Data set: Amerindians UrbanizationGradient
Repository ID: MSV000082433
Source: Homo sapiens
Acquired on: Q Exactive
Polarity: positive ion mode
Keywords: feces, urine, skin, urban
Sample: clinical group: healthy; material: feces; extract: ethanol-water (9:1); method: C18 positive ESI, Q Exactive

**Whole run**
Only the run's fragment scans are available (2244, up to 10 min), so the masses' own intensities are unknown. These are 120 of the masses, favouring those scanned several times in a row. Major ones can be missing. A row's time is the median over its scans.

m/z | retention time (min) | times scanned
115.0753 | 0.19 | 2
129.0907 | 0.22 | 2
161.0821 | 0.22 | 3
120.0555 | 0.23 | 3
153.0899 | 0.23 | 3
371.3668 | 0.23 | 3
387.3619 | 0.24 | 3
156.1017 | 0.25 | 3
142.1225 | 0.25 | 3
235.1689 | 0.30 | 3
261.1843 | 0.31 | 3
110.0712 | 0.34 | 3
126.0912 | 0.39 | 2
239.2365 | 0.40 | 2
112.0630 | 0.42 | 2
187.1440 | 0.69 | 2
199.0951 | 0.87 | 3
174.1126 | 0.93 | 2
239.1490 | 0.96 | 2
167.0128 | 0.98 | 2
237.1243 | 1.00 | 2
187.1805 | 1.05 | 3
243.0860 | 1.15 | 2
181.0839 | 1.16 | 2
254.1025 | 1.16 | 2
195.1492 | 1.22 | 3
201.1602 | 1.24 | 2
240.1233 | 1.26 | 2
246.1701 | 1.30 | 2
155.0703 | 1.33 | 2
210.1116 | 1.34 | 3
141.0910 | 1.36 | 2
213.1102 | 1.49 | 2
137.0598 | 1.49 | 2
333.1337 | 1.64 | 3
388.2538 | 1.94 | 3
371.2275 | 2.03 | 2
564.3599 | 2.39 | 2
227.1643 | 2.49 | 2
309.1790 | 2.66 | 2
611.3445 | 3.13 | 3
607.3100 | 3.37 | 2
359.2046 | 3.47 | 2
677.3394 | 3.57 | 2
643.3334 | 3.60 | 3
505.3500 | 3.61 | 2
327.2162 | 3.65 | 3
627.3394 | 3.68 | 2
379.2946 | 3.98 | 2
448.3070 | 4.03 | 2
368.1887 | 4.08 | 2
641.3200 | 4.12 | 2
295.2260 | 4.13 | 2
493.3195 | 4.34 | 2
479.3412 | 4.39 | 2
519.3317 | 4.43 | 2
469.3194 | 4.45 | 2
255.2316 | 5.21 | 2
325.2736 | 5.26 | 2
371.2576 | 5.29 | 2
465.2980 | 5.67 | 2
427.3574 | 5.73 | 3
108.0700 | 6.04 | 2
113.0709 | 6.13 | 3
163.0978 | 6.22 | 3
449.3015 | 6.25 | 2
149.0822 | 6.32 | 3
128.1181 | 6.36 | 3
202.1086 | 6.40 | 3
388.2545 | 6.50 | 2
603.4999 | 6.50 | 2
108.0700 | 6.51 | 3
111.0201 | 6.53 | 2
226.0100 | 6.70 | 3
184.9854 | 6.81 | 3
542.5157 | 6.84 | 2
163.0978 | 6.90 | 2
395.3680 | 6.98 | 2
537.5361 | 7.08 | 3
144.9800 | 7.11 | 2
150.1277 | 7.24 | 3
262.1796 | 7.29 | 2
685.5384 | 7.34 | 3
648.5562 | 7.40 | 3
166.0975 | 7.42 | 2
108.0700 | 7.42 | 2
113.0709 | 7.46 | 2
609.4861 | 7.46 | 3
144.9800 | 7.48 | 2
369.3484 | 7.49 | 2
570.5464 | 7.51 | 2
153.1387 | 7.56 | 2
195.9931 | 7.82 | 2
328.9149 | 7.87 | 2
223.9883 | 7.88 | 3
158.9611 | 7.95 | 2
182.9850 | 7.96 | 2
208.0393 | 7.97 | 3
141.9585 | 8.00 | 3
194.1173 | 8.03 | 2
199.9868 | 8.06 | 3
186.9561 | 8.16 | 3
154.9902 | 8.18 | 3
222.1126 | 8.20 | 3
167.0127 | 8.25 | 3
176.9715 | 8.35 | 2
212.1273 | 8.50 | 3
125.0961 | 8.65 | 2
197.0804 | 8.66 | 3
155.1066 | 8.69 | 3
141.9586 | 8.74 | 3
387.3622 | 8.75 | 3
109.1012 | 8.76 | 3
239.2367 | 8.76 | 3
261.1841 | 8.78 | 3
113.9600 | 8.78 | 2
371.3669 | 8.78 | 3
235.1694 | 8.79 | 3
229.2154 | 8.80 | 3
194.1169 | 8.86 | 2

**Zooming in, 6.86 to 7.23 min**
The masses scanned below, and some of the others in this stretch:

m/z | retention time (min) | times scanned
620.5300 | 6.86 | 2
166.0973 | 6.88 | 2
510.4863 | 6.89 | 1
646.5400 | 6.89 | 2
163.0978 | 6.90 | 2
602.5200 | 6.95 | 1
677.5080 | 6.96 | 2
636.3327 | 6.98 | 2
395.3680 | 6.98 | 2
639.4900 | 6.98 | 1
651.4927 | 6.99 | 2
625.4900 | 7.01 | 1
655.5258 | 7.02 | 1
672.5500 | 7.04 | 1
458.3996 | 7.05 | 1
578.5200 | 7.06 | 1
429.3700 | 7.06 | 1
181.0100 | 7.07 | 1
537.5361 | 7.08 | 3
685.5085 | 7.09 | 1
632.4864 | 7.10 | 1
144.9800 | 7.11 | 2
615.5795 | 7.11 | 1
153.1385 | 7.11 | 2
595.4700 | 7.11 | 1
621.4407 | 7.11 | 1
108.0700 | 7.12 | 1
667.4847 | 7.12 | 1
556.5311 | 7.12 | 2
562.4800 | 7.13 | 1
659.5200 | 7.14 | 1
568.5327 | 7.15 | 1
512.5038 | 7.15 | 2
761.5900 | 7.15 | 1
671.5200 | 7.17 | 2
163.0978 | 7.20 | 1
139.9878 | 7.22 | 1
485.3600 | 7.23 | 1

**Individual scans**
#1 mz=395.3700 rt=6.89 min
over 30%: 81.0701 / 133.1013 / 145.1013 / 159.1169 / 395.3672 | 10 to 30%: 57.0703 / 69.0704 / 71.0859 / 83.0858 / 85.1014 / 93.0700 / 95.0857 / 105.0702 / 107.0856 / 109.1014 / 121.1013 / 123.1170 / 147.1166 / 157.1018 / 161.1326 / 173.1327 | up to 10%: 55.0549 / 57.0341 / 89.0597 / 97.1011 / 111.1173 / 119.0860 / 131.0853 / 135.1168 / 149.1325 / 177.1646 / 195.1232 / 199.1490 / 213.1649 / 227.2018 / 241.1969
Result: C29H47+; most likely C29H50O2 as [M+H-2H2O]+. No structure assigned. Confidence 0.85. Class: Steroids and steroid derivatives.
Annotated peaks: 395.3672 = precursor; 213.1649 = C16H21+ (C13H26 lost); 199.1490 = C15H19+ (C14H28 lost); 177.1646 = C13H21+; 173.1327 = C13H17+; 161.1326 = C12H17+; 159.1169 = C12H15+; 157.1018 = C12H13+; 149.1325 = C11H17+; 147.1166 = C11H15+; 145.1013 = C11H13+; 135.1168 = C10H15+; 133.1013 = C10H13+; 131.0853 = C10H11+; 123.1170 = C9H15+; 119.0860 = C9H11+; 111.1173 = C8H15+; 109.1014 = C8H13+; 107.0856 = C8H11+; 105.0702 = C8H9+; 97.1011 = C7H13+; 95.0857 = C7H11+; 93.0700 = C7H9+; 85.1014 = C6H13+; 83.0858 = C6H11+; 81.0701 = C6H9+; 71.0859 = C5H11+; 69.0704 = C5H9+; 57.0703 = C4H9+; 55.0549 = C4H7+

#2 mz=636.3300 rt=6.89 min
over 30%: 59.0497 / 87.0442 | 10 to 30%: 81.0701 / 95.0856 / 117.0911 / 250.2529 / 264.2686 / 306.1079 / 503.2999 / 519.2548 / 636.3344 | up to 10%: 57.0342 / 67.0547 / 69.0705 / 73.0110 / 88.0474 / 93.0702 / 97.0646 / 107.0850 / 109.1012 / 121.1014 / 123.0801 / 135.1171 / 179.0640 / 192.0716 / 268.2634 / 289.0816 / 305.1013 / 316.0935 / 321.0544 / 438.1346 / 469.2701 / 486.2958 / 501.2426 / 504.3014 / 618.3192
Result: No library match. No confident formula. Small ions: 109.1012 C8H13+, 95.0856 C7H11+, 87.0442 C4H7O2+, 81.0701 C6H9+, 67.0547 C5H7+, 59.0497 C3H7O+.

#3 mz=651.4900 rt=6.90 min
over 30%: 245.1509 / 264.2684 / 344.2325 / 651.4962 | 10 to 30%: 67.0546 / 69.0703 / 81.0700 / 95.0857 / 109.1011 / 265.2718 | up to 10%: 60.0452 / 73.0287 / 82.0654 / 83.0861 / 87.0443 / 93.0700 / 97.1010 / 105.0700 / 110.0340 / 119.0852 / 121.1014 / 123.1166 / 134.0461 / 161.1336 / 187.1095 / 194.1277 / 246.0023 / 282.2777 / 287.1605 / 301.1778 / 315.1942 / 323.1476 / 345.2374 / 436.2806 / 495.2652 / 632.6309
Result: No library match. No confident formula. Small ions: 119.0852 C9H11+, 110.0340 C4H4N3O+, 109.1011 C8H13+, 105.0700 C8H9+, 97.1010 C7H13+, 95.0857 C7H11+, 81.0700 C6H9+, 69.0703 C5H9+, 67.0546 C5H7+.

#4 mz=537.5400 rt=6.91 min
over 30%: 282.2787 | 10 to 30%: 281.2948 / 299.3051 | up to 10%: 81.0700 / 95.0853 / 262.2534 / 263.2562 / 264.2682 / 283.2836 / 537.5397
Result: Likely N-[2-(hexadecanoylamino)ethyl]hexadecanamide, CCCCCCCCCCCCCCCC(=O)NCCNC(=O)CCCCCCCCCCCCCCC or a close isomer (C34H68N2O2, [M+H]+). Confidence 0.71. Class: Fatty Acyls.
Annotated peaks: 537.5397 = precursor; 299.3051 = C18H39N2O+; 282.2787 = C18H36NO+; 281.2948 = C18H37N2+; 262.2534 = C18H32N+

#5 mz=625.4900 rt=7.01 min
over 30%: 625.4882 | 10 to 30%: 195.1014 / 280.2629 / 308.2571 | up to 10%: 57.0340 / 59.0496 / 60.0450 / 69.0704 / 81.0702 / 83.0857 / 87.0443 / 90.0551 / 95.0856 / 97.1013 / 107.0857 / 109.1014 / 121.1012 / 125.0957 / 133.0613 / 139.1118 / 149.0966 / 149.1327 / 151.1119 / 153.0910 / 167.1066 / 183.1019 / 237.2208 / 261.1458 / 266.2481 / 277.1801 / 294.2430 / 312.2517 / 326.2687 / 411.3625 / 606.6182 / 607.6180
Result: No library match. No confident formula. Small ions: 149.1327 C11H17+, 149.0966 C10H13O+, 109.1014 C8H13+, 107.0857 C8H11+, 97.1013 C7H13+, 95.0856 C7H11+, 90.0551 C3H8NO2+, 87.0443 C4H7O2+, 83.0857 C6H11+, 81.0702 C6H9+, 69.0704 C5H9+, 60.0450 C2H6NO+, 59.0496 C3H7O+, 57.0340 C3H5O+.

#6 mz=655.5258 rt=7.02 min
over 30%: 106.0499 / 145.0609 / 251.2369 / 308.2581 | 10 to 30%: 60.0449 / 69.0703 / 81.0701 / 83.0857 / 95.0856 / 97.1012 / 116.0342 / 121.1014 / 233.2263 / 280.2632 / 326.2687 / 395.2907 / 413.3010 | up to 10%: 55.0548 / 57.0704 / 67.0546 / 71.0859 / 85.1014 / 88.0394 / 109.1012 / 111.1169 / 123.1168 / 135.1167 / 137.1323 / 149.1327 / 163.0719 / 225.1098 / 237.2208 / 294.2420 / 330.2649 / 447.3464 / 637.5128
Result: C37H71N2O7+; most likely C37H70N2O7 as [M+H]+. No structure assigned. Confidence 1.00.
Annotated peaks: 637.5128 = C37H69N2O6+ (H2O lost); 413.3010 = C22H41N2O5+; 395.2907 = C22H39N2O4+; 330.2649 = C18H36NO4+; 326.2687 = C19H36NO3+; 308.2581 = C19H34NO2+; 294.2420 = C18H32NO2+; 280.2632 = C18H34NO+; 251.2369 = C17H31O+; 237.2208 = C16H29O+; 233.2263 = C17H29+; 163.0719 = C5H11N2O4+; 149.1327 = C11H17+; 145.0609 = C5H9N2O3+; 135.1167 = C10H15+; 123.1168 = C9H15+; 116.0342 = C4H6NO3+; 111.1169 = C8H15+; 109.1012 = C8H13+; 106.0499 = C3H8NO3+; 97.1012 = C7H13+; 95.0856 = C7H11+; 88.0394 = C3H6NO2+; 85.1014 = C6H13+; 83.0857 = C6H11+; 81.0701 = C6H9+; 71.0859 = C5H11+; 69.0703 = C5H9+; 67.0546 = C5H7+; 60.0449 = C2H6NO+; 57.0704 = C4H9+; 55.0548 = C4H7+

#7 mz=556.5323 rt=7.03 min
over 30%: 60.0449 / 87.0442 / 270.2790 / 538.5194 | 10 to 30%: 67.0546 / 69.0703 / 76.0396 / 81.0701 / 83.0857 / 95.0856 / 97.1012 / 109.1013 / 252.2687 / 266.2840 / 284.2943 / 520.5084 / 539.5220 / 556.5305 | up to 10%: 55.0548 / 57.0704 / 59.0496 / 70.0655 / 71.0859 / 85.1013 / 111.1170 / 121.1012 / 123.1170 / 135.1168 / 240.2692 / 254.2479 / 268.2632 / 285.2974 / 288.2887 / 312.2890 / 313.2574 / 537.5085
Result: C34H70NO4+; most likely C34H69NO4 as [M+H]+. No structure assigned. Confidence 0.98.
Annotated peaks: 556.5305 = precursor; 538.5194 = C34H68NO3+ (H2O lost); 520.5084 = C34H66NO2+ (2 H2O lost); 312.2890 = C19H38NO2+; 288.2887 = C17H38NO2+; 284.2943 = C18H38NO+; 270.2790 = C17H36NO+; 268.2632 = C17H34NO+; 266.2840 = C18H36N+; 254.2479 = C16H32NO+; 252.2687 = C17H34N+; 240.2692 = C16H34N+; 135.1168 = C10H15+; 123.1170 = C9H15+; 111.1170 = C8H15+; 109.1013 = C8H13+; 97.1012 = C7H13+; 95.0856 = C7H11+; 87.0442 = C4H7O2+; 83.0857 = C6H11+; 81.0701 = C6H9+; 76.0396 = C2H6NO2+; 71.0859 = C5H11+; 70.0655 = C4H8N+; 69.0703 = C5H9+; 67.0546 = C5H7+; 60.0449 = C2H6NO+; 59.0496 = C3H7O+; 57.0704 = C4H9+; 55.0548 = C4H7+

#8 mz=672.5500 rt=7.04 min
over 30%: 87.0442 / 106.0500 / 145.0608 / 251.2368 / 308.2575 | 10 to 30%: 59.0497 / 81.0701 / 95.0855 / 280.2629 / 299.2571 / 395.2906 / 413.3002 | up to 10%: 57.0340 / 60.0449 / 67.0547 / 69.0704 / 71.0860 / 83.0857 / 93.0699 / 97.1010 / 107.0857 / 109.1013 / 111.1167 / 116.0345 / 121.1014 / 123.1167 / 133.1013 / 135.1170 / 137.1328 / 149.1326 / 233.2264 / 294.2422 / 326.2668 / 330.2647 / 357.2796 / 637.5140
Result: Appears at about the same time as scan 6, and together they fit one molecule, C37H70N2O7, as [M+H]+ there and [M+NH4]+ here. [M+NH4]+ of C37H70N2O7; a weak lead is CC(C)CCCCCCCCCCCC(=O)OC(CCCCCCCCCCCC(C)C)CC(=O)NCC(=O)NC(CO)C(=O)O or something close to it. Confidence 0.52. Class: Carboxylic acids and derivatives.
Annotated peaks: 637.5140 = C37H69N2O6+ (H2O + NH3 lost); 413.3002 = C22H41N2O5+; 357.2796 = C24H37O2+; 330.2647 = C18H36NO4+; 308.2575 = C19H34NO2+; 299.2571 = C18H35O3+; 294.2422 = C18H32NO2+; 280.2629 = C18H34NO+; 251.2368 = C17H31O+; 145.0608 = C5H9N2O3+; 137.1328 = C10H17+; 135.1170 = C10H15+; 123.1167 = C9H15+; 109.1013 = C8H13+; 106.0500 = C3H8NO3+; 97.1010 = C7H13+; 95.0855 = C7H11+; 87.0442 = C4H7O2+; 83.0857 = C6H11+; 81.0701 = C6H9+; 69.0704 = C5H9+; 67.0547 = C5H7+; 60.0449 = C2H6NO+; 59.0497 = C3H7O+
Chance of each structure for C37H70N2O7 [M+NH4]+: CC(C)CCCCCCCCCCCC(=O)OC(CCCCCCCCCCCC(C)C)CC(=O)NCC(=O)NC(CO)C(=O)O (0.20); other (0.80)

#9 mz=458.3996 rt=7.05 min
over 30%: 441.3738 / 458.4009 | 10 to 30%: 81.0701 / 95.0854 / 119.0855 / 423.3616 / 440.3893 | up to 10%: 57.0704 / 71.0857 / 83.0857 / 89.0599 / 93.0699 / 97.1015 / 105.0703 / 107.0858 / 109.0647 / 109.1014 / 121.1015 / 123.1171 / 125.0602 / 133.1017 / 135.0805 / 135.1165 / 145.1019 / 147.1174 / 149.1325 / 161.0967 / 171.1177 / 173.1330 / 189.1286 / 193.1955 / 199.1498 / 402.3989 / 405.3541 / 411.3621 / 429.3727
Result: Ion formula C30H52NO2+; adduct and structure open. Confidence 1.00.
Annotated peaks: 458.4009 = precursor; 441.3738 = C30H49O2+ (NH3 lost); 440.3893 = C30H50NO+ (H2O lost); 429.3727 = C29H49O2+ (CH3N lost); 423.3616 = C30H47O+ (H2O + NH3 lost); 411.3621 = C29H47O+ (CH5NO lost); 405.3541 = C30H45+ (2 H2O + NH3 lost); 193.1955 = C14H25+; 189.1286 = C13H17O+; 173.1330 = C13H17+; 171.1177 = C13H15+; 161.0967 = C11H13O+; 149.1325 = C11H17+; 147.1174 = C11H15+; 145.1019 = C11H13+; 135.1165 = C10H15+; 135.0805 = C9H11O+; 133.1017 = C10H13+; 125.0602 = C7H9O2+; 123.1171 = C9H15+; 119.0855 = C9H11+; 109.1014 = C8H13+; 109.0647 = C7H9O+; 107.0858 = C8H11+; 105.0703 = C8H9+; 97.1015 = C7H13+; 95.0854 = C7H11+; 93.0699 = C7H9+; 83.0857 = C6H11+; 81.0701 = C6H9+; 71.0857 = C5H11+; 57.0704 = C4H9+

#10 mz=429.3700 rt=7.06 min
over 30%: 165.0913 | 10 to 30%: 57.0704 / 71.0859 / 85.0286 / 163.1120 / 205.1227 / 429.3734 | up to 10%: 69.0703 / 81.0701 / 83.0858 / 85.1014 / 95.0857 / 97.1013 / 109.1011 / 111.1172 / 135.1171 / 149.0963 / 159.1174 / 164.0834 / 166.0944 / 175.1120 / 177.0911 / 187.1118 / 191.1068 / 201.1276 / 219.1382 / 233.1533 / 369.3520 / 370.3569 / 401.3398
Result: Ion formula C29H49O2+; adduct and structure open. Confidence 0.99. Class: Prenol lipids.
Annotated peaks: 429.3734 = precursor; 219.1382 = C14H19O2+; 205.1227 = C13H17O2+; 191.1068 = C12H15O2+; 177.0911 = C11H13O2+; 175.1120 = C12H15O+; 165.0913 = C10H13O2+; 163.1120 = C11H15O+; 149.0963 = C10H13O+; 109.1011 = C8H13+; 95.0857 = C7H11+; 85.1014 = C6H13+; 85.0286 = C4H5O2+; 81.0701 = C6H9+; 71.0859 = C5H11+; 57.0704 = C4H9+
Chance of each structure: Cc1c(C)c2c(c(C)c1O)C=CC(C)(CCCC(C)CCCC(C)CCCC(C)C)O2 as [M+H]+ (0.12); Tocopherylquinone, CC1=C(C)C(=O)C(CCC(C)(O)CCCC(C)CCCC(C)CCCC(C)C)=C(C)C1=O as [M+H-H2O]+ (0.09); Cc1c(C)c2c(c(C)c1O)CCC(C)(CCCC(C)CCCC(C)CCCC(C)(C)O)O2 as [M+H-H2O]+ (0.04); 13-hydroxy-alpha-tocopherol, Cc1c(C)c2c(c(C)c1O)CCC(C)(CCCC(C)CCCC(C)CCCC(C)CO)O2 as [M+H-H2O]+ (0.03); other (0.72)

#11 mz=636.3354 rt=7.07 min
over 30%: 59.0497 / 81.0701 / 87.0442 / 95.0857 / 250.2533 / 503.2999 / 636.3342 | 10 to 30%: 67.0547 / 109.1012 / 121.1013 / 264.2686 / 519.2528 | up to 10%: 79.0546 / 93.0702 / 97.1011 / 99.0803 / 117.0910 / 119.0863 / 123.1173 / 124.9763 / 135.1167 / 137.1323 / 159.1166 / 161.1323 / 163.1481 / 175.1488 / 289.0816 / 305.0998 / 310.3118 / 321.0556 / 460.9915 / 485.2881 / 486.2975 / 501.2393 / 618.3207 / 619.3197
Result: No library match. No confident formula. Small ions: 159.1166 C12H15+, 137.1323 C10H17+, 135.1167 C10H15+, 123.1173 C9H15+, 109.1012 C8H13+, 97.1011 C7H13+, 95.0857 C7H11+, 93.0702 C7H9+, 87.0442 C4H7O2+, 81.0701 C6H9+, 79.0546 C6H7+, 67.0547 C5H7+, 59.0497 C3H7O+.

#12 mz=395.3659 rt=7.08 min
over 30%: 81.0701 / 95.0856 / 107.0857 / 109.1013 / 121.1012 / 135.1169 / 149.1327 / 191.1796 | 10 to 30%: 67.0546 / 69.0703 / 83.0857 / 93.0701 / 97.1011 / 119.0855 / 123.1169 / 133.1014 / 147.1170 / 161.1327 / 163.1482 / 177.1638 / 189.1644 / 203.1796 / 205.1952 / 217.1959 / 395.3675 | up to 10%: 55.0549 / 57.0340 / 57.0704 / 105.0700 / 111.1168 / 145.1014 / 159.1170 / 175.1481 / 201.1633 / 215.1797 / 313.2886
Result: Ion formula C29H47+; adduct and structure open. Confidence 0.99. Class: Steroids and steroid derivatives.
Annotated peaks: 395.3675 = precursor; 313.2886 = C23H37+ (C6H10 lost); 217.1959 = C16H25+ (C13H22 lost); 215.1797 = C16H23+ (C13H24 lost); 205.1952 = C15H25+ (C14H22 lost); 203.1796 = C15H23+ (C14H24 lost); 191.1796 = C14H23+; 189.1644 = C14H21+; 177.1638 = C13H21+; 175.1481 = C13H19+; 163.1482 = C12H19+; 161.1327 = C12H17+; 159.1170 = C12H15+; 149.1327 = C11H17+; 147.1170 = C11H15+; 135.1169 = C10H15+; 133.1014 = C10H13+; 123.1169 = C9H15+; 119.0855 = C9H11+; 111.1168 = C8H15+; 109.1013 = C8H13+; 107.0857 = C8H11+; 105.0700 = C8H9+; 97.1011 = C7H13+; 95.0856 = C7H11+; 93.0701 = C7H9+; 83.0857 = C6H11+; 81.0701 = C6H9+; 69.0703 = C5H9+; 67.0546 = C5H7+; 57.0704 = C4H9+; 55.0549 = C4H7+

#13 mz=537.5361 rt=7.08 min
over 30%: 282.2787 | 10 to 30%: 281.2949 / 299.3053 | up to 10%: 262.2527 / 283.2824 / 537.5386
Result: [M+H]+ of C34H68N2O2; a weak lead is N-[2-(hexadecanoylamino)ethyl]hexadecanamide, CCCCCCCCCCCCCCCC(=O)NCCNC(=O)CCCCCCCCCCCCCCC or something close to it. Confidence 0.68. Class: Fatty Acyls.
Annotated peaks: 537.5386 = precursor; 299.3053 = C18H39N2O+; 282.2787 = C18H36NO+; 281.2949 = C18H37N2+

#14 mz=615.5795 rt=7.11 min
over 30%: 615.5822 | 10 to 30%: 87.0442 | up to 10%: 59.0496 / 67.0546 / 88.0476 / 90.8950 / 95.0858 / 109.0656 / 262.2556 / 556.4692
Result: Likely CCCCCCCCCCCCCCCCCC(=O)NCCNC(=O)CCCCCCCCCCCCCCCCC or a close isomer (C38H76N2O2, [M+Na]+). Confidence 0.71. Class: Fatty Acyls. This ion alone may not settle the call.
Annotated peaks: 615.5822 = precursor; 95.0858 = C7H11+; 87.0442 = C4H7O2+; 59.0496 = C3H7O+

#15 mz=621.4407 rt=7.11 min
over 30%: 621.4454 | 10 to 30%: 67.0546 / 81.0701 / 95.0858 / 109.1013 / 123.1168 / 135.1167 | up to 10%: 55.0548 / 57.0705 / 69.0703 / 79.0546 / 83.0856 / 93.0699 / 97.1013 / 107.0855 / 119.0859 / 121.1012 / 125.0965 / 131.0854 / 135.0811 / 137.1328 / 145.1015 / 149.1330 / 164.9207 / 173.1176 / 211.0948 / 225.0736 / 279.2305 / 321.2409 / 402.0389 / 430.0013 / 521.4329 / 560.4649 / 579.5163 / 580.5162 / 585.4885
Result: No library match. No confident formula. Small ions: 149.1330 C11H17+, 145.1015 C11H13+, 137.1328 C10H17+, 135.1167 C10H15+, 135.0811 C9H11O+, 131.0854 C10H11+, 125.0965 C8H13O+, 123.1168 C9H15+, 119.0859 C9H11+, 109.1013 C8H13+, 107.0855 C8H11+, 97.1013 C7H13+, 95.0858 C7H11+, 93.0699 C7H9+, 83.0856 C6H11+, 81.0701 C6H9+, 79.0546 C6H7+, 69.0703 C5H9+, 67.0546 C5H7+, 57.0705 C4H9+, 55.0548 C4H7+.

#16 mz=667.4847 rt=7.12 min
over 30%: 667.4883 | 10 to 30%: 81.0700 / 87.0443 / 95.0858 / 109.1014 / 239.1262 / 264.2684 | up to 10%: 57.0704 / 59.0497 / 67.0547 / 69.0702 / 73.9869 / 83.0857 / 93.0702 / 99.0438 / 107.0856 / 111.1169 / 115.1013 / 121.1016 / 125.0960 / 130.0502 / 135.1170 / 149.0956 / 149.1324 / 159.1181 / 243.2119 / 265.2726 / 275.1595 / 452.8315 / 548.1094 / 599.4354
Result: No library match. No confident formula. Small ions: 149.1324 C11H17+, 135.1170 C10H15+, 130.0502 C5H8NO3+, 111.1169 C8H15+, 109.1014 C8H13+, 107.0856 C8H11+, 95.0858 C7H11+, 93.0702 C7H9+, 87.0443 C4H7O2+, 83.0857 C6H11+, 81.0700 C6H9+, 69.0702 C5H9+, 67.0547 C5H7+, 59.0497 C3H7O+, 57.0704 C4H9+.

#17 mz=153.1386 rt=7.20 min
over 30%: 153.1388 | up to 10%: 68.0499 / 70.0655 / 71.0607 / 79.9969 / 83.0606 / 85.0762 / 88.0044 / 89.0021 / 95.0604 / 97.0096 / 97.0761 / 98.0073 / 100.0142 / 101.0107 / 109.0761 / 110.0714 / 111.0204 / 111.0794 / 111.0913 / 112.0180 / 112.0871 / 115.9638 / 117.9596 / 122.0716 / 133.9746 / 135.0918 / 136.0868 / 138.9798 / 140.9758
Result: Ion formula C9H17N2+; adduct and structure open. This ion alone may not settle the call.

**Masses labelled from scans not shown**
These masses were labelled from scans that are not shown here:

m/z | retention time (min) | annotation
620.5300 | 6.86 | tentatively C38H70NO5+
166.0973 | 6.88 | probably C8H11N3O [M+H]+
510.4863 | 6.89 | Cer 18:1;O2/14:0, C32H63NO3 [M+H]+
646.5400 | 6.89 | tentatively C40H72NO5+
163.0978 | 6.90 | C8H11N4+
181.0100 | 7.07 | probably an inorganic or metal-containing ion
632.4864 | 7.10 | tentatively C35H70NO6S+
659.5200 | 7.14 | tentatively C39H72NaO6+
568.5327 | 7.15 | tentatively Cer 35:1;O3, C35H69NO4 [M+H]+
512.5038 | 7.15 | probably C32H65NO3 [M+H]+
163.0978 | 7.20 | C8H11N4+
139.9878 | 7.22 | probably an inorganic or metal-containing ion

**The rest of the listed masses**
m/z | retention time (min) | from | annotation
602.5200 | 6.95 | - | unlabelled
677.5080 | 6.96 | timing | probably [M+Na]+ of the molecule that gives 672.5500 (C37H70N2O7)
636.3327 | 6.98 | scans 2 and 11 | unlabelled
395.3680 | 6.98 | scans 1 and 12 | probably C29H50O2 [M+H-2H2O]+
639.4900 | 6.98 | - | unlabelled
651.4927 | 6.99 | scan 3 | unlabelled
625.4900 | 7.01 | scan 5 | unlabelled
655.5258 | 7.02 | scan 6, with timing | probably [M+H]+ of the molecule that gives 672.5500 (C37H70N2O7)
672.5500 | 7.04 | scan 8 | tentatively CC(C)CCCCCCCCCCCC(=O)OC(CCCCCCCCCCCC(C)C)CC(=O)NCC(=O)NC(CO)C(=O)O or an isomer, C37H70N2O7 [M+NH4]+
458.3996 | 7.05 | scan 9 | C30H52NO2+
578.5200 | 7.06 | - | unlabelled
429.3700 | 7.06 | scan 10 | C29H49O2+
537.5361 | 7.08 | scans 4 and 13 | likely N-[2-(hexadecanoylamino)ethyl]hexadecanamide or an isomer, C34H68N2O2 [M+H]+, usually a lab contaminant
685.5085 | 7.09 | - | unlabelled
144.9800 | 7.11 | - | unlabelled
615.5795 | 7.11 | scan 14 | likely CCCCCCCCCCCCCCCCCC(=O)NCCNC(=O)CCCCCCCCCCCCCCCCC or an isomer, C38H76N2O2 [M+Na]+, usually a lab contaminant
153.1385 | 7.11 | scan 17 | probably C9H17N2+
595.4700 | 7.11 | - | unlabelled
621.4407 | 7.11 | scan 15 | unlabelled
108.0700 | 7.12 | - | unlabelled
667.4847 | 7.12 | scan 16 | unlabelled
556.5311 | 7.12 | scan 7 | probably C34H69NO4 [M+H]+
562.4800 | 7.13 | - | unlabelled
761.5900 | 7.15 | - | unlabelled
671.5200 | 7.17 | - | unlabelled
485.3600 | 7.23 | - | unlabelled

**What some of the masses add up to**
- At 7.04 min, 3 masses probably come from one molecule, tentatively CC(C)CCCCCCCCCCCC(=O)OC(CCCCCCCCCCCC(C)C)CC(=O)NCC(=O)NC(CO)C(=O)O or an isomer (C37H70N2O7): 672.5500 [M+NH4]+, 655.5258 [M+H]+ and 677.5080 [M+Na]+.